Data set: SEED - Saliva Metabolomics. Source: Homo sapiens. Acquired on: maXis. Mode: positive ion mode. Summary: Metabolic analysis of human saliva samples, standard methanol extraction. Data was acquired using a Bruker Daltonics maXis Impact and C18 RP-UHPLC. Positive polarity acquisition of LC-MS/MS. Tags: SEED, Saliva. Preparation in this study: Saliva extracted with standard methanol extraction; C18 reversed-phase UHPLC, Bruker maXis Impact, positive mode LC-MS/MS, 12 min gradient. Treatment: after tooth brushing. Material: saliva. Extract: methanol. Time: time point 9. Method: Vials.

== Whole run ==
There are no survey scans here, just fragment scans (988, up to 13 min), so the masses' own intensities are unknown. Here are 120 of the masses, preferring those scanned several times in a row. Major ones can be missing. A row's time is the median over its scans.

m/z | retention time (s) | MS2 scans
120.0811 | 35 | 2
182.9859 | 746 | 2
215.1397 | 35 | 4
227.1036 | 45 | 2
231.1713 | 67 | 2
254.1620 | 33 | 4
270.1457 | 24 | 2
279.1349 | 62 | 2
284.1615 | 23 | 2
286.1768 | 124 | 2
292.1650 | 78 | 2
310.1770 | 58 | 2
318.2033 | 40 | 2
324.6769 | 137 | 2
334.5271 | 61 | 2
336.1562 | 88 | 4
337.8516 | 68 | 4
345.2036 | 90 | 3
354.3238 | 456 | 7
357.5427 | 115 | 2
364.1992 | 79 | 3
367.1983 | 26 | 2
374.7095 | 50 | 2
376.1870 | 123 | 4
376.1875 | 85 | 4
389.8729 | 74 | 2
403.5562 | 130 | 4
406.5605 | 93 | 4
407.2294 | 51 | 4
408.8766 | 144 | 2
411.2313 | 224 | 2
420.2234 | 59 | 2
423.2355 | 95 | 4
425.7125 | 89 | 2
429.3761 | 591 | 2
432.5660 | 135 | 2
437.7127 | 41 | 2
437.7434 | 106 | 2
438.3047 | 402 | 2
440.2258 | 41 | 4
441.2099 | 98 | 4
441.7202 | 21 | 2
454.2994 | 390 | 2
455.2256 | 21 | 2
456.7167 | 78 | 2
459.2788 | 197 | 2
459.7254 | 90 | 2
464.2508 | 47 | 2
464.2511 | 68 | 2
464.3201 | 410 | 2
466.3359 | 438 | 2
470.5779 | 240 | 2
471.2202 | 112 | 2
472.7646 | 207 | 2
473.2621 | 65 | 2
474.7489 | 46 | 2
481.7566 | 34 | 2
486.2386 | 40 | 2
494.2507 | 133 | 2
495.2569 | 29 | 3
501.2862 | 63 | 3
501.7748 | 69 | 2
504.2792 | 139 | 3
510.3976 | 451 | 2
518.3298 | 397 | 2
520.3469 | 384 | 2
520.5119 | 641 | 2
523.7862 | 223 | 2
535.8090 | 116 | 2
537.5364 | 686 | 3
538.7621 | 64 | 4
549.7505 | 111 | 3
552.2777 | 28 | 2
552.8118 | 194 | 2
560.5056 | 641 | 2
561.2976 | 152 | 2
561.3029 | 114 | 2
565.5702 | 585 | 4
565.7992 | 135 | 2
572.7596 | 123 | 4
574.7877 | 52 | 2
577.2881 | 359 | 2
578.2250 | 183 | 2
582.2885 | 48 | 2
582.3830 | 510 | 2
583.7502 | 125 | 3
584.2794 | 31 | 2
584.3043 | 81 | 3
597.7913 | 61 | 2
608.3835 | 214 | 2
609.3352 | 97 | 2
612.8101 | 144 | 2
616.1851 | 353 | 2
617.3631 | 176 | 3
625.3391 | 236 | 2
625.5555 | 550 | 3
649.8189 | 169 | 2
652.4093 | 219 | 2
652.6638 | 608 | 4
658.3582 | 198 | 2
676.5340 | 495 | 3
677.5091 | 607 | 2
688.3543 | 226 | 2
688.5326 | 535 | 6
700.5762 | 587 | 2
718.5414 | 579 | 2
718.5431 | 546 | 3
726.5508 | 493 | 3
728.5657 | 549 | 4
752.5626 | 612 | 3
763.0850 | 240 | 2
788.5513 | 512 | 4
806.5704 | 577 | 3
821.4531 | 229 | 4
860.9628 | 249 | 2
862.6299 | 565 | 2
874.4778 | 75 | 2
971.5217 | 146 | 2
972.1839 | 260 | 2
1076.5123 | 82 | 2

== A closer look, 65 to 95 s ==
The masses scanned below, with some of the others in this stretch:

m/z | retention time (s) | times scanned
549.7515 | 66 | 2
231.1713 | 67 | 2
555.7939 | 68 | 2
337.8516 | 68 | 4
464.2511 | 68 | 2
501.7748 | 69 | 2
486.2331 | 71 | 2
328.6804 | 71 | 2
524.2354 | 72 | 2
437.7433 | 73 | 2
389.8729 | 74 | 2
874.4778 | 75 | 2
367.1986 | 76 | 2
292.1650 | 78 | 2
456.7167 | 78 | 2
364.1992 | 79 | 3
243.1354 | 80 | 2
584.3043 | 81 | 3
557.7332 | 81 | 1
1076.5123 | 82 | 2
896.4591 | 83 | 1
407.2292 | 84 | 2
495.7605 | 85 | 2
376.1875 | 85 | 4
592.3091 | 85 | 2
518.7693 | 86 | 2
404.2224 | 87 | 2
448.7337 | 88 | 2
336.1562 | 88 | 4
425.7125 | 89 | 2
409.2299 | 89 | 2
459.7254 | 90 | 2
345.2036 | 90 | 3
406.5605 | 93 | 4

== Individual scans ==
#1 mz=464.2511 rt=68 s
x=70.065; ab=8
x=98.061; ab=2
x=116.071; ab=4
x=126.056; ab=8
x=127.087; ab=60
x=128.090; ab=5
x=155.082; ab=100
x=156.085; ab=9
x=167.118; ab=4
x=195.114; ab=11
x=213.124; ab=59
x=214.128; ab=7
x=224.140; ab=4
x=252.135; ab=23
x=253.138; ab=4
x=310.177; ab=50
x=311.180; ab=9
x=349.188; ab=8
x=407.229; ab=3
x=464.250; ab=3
Likely NCC(=O)N1CCCC1C(=O)N1CCCC1C(=O)N1CCCC1C(=O)N1CCCC1C(=O)O or a close isomer (C22H33N5O6, [M+H]+). Likely class: Polypeptides.
Peaks: 70.065 C4H8N+ | 116.071 C5H10NO2+ | 126.056 C6H8NO2+ | 127.087 C6H11N2O+ | 167.118 C9H15N2O+ | 195.114 C10H15N2O2+ | 213.124 C10H17N2O3+ | 224.140 C11H18N3O2+ | 252.135 C12H18N3O3+ | 310.177 C15H24N3O4+ | 349.188 C17H25N4O4+ | 464.250 C22H34N5O6+ precursor

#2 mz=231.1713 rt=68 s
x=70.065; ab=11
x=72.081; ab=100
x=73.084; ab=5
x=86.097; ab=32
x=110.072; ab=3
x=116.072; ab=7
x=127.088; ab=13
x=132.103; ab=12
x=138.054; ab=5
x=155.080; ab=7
Composition C11H23N2O3+; not identified further. Likely class: Carboxylic acids and derivatives.
Peaks: 70.065 C4H8N+ | 72.081 C4H10N+ | 86.097 C5H12N+ | 116.072 C5H10NO2+ | 127.088 C6H11N2O+ | 132.103 C6H14NO2+ (C5H9NO lost)

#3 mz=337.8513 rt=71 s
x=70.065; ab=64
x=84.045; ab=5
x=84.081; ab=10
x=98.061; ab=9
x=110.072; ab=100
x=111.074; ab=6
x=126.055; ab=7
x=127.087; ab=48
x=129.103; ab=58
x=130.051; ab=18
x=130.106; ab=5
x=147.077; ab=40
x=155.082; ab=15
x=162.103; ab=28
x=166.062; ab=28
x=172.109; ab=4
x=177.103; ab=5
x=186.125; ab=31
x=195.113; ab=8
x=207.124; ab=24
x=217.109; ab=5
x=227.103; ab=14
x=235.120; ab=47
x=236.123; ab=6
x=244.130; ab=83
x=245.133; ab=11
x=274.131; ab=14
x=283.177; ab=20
By mass alone: 84.081 C5H10N+, 84.045 C4H6NO+, 70.065 C4H8N+.

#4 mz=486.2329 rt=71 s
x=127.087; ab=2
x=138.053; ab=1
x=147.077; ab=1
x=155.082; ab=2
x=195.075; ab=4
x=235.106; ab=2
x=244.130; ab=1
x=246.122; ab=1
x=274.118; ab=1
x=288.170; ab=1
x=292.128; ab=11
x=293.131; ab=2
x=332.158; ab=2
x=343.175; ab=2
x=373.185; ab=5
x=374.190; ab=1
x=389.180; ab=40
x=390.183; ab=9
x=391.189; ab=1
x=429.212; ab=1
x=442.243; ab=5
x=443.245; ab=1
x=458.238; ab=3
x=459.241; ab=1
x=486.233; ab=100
Appears at about the same time as scan 1, and together they fit one molecule, C22H33N5O6, as [M+H]+ there and [M+Na]+ here. Likely NCC(=O)N1CCCC1C(=O)N1CCCC1C(=O)N1CCCC1C(=O)N1CCCC1C(=O)O or a close isomer (C22H33N5O6, [M+Na]+). Likely class: Polypeptides.
Peaks: 127.087 C6H11N2O+ | 442.243 C21H33N5NaO4+ (CO2 lost) | 458.238 C21H33N5NaO5+ (CO lost) | 486.233 C22H33N5NaO6+ precursor

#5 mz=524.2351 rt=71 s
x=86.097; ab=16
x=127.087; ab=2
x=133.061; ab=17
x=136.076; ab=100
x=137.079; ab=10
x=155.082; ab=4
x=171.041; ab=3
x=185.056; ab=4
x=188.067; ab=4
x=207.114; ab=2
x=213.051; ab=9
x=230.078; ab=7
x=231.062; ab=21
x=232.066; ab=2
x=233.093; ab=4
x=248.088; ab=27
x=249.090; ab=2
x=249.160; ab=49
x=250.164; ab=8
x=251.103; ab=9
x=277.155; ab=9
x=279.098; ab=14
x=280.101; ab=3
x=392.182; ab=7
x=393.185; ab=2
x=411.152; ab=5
Ion C23H34N5O9+, likely [M+H]+ of C23H33N5O9; structure open. Likely class: Polypeptides.
Peaks: 86.097 C5H12N+ | 133.061 C4H9N2O3+ | 136.076 C8H10NO+ | 185.056 C7H9N2O4+ | 213.051 C8H9N2O5+ | 230.078 C8H12N3O5+ | 231.062 C8H11N2O6+ | 233.093 C12H13N2O3+ | 248.088 C8H14N3O6+ | 249.160 C14H21N2O2+ | 251.103 C12H15N2O4+ | 277.155 C15H21N2O3+ | 279.098 C13H15N2O5+

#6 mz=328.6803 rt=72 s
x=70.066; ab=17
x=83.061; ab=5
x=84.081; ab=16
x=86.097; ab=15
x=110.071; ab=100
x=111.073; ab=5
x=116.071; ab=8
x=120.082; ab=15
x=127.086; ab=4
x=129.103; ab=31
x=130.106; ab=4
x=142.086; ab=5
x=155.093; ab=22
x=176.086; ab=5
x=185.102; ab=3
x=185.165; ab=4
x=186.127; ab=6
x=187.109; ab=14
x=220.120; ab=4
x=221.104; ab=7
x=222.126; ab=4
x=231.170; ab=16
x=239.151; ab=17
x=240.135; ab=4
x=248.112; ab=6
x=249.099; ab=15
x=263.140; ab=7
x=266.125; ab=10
By mass alone: 120.082 C8H10N+, 116.071 C5H10NO2+, 86.097 C5H12N+, 84.081 C5H10N+, 70.066 C4H8N+.

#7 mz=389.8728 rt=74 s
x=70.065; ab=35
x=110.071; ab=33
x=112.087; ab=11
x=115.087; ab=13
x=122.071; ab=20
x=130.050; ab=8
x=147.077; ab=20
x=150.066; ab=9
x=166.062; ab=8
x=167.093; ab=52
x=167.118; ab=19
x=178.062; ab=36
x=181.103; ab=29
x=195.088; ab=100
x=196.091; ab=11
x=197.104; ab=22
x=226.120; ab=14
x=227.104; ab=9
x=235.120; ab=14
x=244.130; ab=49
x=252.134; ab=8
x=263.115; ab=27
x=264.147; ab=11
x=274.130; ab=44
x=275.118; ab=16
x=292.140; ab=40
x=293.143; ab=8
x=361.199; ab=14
By mass alone: 115.087 C5H11N2O+, 70.065 C4H8N+.

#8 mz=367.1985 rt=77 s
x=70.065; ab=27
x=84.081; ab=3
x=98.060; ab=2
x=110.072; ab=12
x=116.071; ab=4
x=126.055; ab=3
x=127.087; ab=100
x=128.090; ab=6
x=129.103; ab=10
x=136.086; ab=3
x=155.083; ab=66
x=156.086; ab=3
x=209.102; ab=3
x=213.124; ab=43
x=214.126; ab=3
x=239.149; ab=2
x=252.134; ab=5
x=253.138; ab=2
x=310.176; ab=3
Tentatively NCC(=O)N1CCCC1C(=O)N1CCCC1C(=O)N1CCCC1C(=O)O or a related isomer (C17H26N4O5, [M+H]+). Likely class: Polypeptides.
Peaks: 70.065 C4H8N+ | 110.072 C5H8N3+ | 116.071 C5H10NO2+ | 127.087 C6H11N2O+ | 129.103 C6H13N2O+ | 213.124 C10H17N2O3+ | 252.134 C12H18N3O3+

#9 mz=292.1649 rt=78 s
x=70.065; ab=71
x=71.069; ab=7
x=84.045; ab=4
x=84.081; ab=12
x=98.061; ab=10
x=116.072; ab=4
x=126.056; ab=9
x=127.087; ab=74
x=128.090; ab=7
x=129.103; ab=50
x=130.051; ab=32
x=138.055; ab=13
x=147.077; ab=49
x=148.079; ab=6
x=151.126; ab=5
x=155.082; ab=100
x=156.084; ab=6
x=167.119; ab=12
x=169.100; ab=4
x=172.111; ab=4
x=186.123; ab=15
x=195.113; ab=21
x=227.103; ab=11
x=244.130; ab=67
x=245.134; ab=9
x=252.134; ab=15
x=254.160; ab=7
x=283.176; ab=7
By mass alone: 84.081 C5H10N+, 70.065 C4H8N+.

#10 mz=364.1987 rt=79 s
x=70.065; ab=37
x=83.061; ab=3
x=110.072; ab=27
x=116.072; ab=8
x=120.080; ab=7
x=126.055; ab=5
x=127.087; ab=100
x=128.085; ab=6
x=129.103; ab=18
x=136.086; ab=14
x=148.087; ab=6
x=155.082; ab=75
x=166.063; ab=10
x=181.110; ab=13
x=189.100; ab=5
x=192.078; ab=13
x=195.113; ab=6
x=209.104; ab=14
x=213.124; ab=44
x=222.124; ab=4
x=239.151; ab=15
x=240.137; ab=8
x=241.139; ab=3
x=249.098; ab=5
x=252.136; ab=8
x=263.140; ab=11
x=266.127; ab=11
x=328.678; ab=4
By mass alone: 116.072 C5H10NO2+, 70.065 C4H8N+.

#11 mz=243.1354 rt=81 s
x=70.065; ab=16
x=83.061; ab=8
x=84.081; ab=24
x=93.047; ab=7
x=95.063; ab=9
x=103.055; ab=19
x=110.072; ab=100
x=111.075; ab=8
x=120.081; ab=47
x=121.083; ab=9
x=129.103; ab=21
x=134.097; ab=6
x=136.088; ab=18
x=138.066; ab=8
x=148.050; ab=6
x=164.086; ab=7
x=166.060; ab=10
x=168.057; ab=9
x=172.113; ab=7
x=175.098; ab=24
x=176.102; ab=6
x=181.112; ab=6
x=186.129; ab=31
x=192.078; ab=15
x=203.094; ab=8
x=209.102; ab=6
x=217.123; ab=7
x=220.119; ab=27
By mass alone: 84.081 C5H10N+, 70.065 C4H8N+.

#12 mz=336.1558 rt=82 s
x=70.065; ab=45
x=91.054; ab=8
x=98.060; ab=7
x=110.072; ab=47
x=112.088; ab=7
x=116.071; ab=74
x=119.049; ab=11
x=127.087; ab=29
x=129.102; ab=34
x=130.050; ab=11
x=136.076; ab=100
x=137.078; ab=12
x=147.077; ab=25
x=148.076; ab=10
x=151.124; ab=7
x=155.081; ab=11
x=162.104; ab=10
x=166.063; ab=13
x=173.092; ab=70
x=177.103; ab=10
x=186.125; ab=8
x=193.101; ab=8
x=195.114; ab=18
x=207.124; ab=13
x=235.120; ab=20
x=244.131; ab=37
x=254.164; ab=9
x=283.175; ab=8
Likely Tyr-Gly-Pro, NC(Cc1ccc(O)cc1)C(=O)NCC(=O)N1CCCC1C(=O)O or a close isomer (C16H21N3O5, [M+H]+). Likely class: Carboxylic acids and derivatives.
Peaks: 70.065 C4H8N+ | 91.054 C7H7+ | 98.060 C5H8NO+ | 110.072 C5H8N3+ | 112.088 C5H10N3+ | 116.071 C5H10NO2+ | 119.049 C8H7O+ | 127.087 C6H11N2O+ | 129.102 C6H13N2O+ | 130.050 C5H8NO3+ | 136.076 C8H10NO+ | 147.077 C5H11N2O3+ | 148.076 C9H10NO+ | 151.124 C9H15N2+ | 162.104 C9H12N3+ | 166.063 C7H8N3O2+ | 173.092 C7H13N2O3+ | 177.103 C10H13N2O+ | 186.125 C8H16N3O2+ | 193.101 C15H13+ | 195.114 C10H15N2O2+

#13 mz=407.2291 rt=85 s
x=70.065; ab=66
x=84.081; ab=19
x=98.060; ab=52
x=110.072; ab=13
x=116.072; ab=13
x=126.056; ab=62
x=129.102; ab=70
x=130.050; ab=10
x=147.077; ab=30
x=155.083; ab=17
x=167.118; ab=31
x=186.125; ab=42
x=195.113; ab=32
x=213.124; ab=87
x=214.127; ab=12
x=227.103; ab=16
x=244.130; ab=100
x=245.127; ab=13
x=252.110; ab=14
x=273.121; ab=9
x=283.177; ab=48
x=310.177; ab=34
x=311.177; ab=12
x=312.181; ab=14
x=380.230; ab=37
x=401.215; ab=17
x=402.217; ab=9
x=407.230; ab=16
Ion C20H31N4O5+, likely [M+H]+ of C20H30N4O5; structure open.
Structure candidates for C20H30N4O5 [M+H]+, most likely first: O=C(O)C1CCCN1C(=O)C1CCCN1C(=O)C1CCCN1C(=O)C1CCCN1 (in silico) (17%) | O=C(OC(=O)C1CCCN1C(=O)C1CCCN1)C1CCCN1C(=O)C1CCCN1 (10%) | something else (73%)
Peaks: 70.065 C4H8N+ | 84.081 C5H10N+ | 98.060 C5H8NO+ | 110.072 C5H8N3+ | 116.072 C5H10NO2+ | 126.056 C6H8NO2+ | 129.102 C6H13N2O+ | 130.050 C5H8NO3+ | 147.077 C5H11N2O3+ | 167.118 C9H15N2O+ | 186.125 C8H16N3O2+ | 195.113 C10H15N2O2+ | 213.124 C10H17N2O3+ | 227.103 C10H15N2O4+ | 244.130 C10H18N3O4+ | 273.121 C10H17N4O5+ | 283.177 C13H23N4O3+ | 310.177 C15H24N3O4+ (C5H7NO lost) | 311.177 C19H23N2O2+ | 312.181 C16H26NO5+ (C4H5N3 lost) | 407.230 C20H31N4O5+ precursor

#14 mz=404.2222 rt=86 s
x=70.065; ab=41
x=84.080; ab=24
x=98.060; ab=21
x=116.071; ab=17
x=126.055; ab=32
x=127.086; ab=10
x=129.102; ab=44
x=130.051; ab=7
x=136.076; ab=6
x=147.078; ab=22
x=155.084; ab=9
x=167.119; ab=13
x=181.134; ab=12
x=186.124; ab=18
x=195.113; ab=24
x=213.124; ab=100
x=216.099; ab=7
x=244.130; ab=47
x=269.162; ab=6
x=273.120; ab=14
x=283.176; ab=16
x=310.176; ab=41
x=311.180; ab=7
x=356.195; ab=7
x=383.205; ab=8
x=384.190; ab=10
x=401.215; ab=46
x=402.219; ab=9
By mass alone: 116.071 C5H10NO2+, 84.080 C5H10N+, 70.065 C4H8N+.

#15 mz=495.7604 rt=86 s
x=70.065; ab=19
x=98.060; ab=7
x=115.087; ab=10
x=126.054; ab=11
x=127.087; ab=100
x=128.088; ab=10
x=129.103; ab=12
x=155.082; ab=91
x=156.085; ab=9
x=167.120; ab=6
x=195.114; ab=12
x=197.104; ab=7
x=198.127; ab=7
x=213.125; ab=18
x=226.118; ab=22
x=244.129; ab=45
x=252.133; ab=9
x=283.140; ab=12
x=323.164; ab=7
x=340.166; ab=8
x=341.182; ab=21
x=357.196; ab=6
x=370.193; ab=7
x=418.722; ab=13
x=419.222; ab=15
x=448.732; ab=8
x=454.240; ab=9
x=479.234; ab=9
By mass alone: 115.087 C5H11N2O+, 70.065 C4H8N+.

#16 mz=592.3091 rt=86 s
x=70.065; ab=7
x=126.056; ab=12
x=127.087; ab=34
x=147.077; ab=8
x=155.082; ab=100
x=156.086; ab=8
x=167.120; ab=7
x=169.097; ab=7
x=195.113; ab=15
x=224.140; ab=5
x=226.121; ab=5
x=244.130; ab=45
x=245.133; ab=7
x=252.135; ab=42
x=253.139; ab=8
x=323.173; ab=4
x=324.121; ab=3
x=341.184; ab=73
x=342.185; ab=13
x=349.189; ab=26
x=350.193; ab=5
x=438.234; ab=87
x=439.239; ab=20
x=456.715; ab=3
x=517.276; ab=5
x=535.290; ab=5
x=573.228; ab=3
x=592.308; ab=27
Ion C27H42N7O8+, likely [M+H]+ of C27H41N7O8; structure open. Likely class: Polypeptides.
Structure candidates for C27H41N7O8 [M+H]+, most likely first: NCC(=O)N1CCCC1C(=O)N1CCCC1C(=O)N1CCCC1C(=O)N1CCCC1C(=O)NC(CCC(N)=O)C(=O)O (in silico) (20%) | something else (80%)
Peaks: 70.065 C4H8N+ | 126.056 C6H8NO2+ | 127.087 C6H11N2O+ | 147.077 C5H11N2O3+ | 167.120 C9H15N2O+ | 169.097 C8H13N2O2+ | 195.113 C10H15N2O2+ | 224.140 C11H18N3O2+ | 252.135 C12H18N3O3+ | 517.276 C25H37N6O6+ (C2H5NO2 lost) | 535.290 C25H39N6O7+ (C2H3NO lost) | 592.308 C27H42N7O8+ precursor

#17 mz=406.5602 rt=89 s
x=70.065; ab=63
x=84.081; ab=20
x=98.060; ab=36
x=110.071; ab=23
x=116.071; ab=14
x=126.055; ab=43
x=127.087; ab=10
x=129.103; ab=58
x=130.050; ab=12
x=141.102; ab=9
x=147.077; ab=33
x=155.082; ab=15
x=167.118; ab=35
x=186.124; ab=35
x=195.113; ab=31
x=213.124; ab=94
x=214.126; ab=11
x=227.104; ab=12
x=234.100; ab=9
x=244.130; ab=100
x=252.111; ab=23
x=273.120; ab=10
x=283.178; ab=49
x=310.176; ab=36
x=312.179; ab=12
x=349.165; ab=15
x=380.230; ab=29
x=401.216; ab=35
By mass alone: 116.071 C5H10NO2+, 84.081 C5H10N+, 70.065 C4H8N+.

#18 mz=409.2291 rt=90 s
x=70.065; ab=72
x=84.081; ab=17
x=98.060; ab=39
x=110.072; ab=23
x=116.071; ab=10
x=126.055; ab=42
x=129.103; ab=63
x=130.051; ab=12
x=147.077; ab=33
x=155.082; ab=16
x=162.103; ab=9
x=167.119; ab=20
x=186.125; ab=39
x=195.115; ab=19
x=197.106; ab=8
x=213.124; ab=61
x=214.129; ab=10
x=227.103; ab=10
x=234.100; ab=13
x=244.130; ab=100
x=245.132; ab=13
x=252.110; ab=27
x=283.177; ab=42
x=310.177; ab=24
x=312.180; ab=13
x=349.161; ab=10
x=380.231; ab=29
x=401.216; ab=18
By mass alone: 116.071 C5H10NO2+, 84.081 C5H10N+, 70.065 C4H8N+.

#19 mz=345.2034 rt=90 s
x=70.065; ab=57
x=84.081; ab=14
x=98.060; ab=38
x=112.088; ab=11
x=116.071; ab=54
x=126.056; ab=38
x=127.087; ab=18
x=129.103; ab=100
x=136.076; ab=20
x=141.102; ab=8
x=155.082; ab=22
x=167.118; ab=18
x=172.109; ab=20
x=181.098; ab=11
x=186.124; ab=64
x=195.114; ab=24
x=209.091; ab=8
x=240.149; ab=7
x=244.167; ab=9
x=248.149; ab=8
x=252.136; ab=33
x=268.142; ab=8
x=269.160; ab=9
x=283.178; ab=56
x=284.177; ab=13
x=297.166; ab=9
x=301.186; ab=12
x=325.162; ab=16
By mass alone: 116.071 C5H10NO2+, 84.081 C5H10N+, 70.065 C4H8N+. Tentative formulas, best first: C16H29N2O6+, score 0.11.

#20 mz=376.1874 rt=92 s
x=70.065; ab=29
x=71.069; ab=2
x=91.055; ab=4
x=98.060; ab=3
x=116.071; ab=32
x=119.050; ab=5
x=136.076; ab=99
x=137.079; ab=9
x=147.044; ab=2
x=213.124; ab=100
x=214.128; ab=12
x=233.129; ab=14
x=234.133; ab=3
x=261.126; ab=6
Likely Tyr-Pro-Pro, NC(Cc1ccc(O)cc1)C(=O)N1CCCC1C(=O)N1CCCC1C(=O)O or a close isomer (C19H25N3O5, [M+H]+). Likely class: Polypeptides.
Peaks: 70.065 C4H8N+ | 91.055 C7H7+ | 116.071 C5H10NO2+ | 119.050 C8H7O+ | 136.076 C8H10NO+ | 213.124 C10H17N2O3+ | 233.129 C13H17N2O2+

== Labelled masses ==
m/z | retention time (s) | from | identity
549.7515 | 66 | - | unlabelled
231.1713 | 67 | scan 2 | C11H23N2O3+
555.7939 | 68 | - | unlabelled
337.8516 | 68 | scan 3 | unlabelled
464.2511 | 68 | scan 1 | likely NCC(=O)N1CCCC1C(=O)N1CCCC1C(=O)N1CCCC1C(=O)N1CCCC1C(=O)O or an isomer, C22H33N5O6 [M+H]+
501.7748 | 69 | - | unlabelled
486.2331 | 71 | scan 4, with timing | probably [M+Na]+ of the molecule that gives 464.2511 (C22H33N5O6)
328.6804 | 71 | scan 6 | unlabelled
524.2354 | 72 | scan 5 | probably C23H33N5O9 [M+H]+
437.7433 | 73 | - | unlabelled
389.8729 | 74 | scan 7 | unlabelled
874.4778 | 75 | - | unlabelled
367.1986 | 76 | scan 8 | tentatively NCC(=O)N1CCCC1C(=O)N1CCCC1C(=O)N1CCCC1C(=O)O or an isomer, C17H26N4O5 [M+H]+
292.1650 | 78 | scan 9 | unlabelled
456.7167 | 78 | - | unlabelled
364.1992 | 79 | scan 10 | unlabelled
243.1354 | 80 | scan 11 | unlabelled
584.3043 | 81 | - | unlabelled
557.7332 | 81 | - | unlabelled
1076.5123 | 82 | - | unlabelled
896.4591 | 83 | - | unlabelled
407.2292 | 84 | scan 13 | probably C20H30N4O5 [M+H]+
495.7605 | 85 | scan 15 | unlabelled
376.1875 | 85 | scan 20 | likely Tyr-Pro-Pro or an isomer, C19H25N3O5 [M+H]+
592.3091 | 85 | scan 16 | probably C27H41N7O8 [M+H]+
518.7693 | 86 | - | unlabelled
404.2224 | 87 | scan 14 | unlabelled
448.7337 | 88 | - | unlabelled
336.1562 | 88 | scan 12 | likely Tyr-Gly-Pro or an isomer, C16H21N3O5 [M+H]+
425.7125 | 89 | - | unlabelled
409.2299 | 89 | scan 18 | unlabelled
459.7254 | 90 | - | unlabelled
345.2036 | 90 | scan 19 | unlabelled
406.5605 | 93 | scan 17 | unlabelled

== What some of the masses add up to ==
- At 68 s, 2 masses probably come from one molecule, likely NCC(=O)N1CCCC1C(=O)N1CCCC1C(=O)N1CCCC1C(=O)N1CCCC1C(=O)O or an isomer (C22H33N5O6): 464.2511 [M+H]+ and 486.2331 [M+Na]+.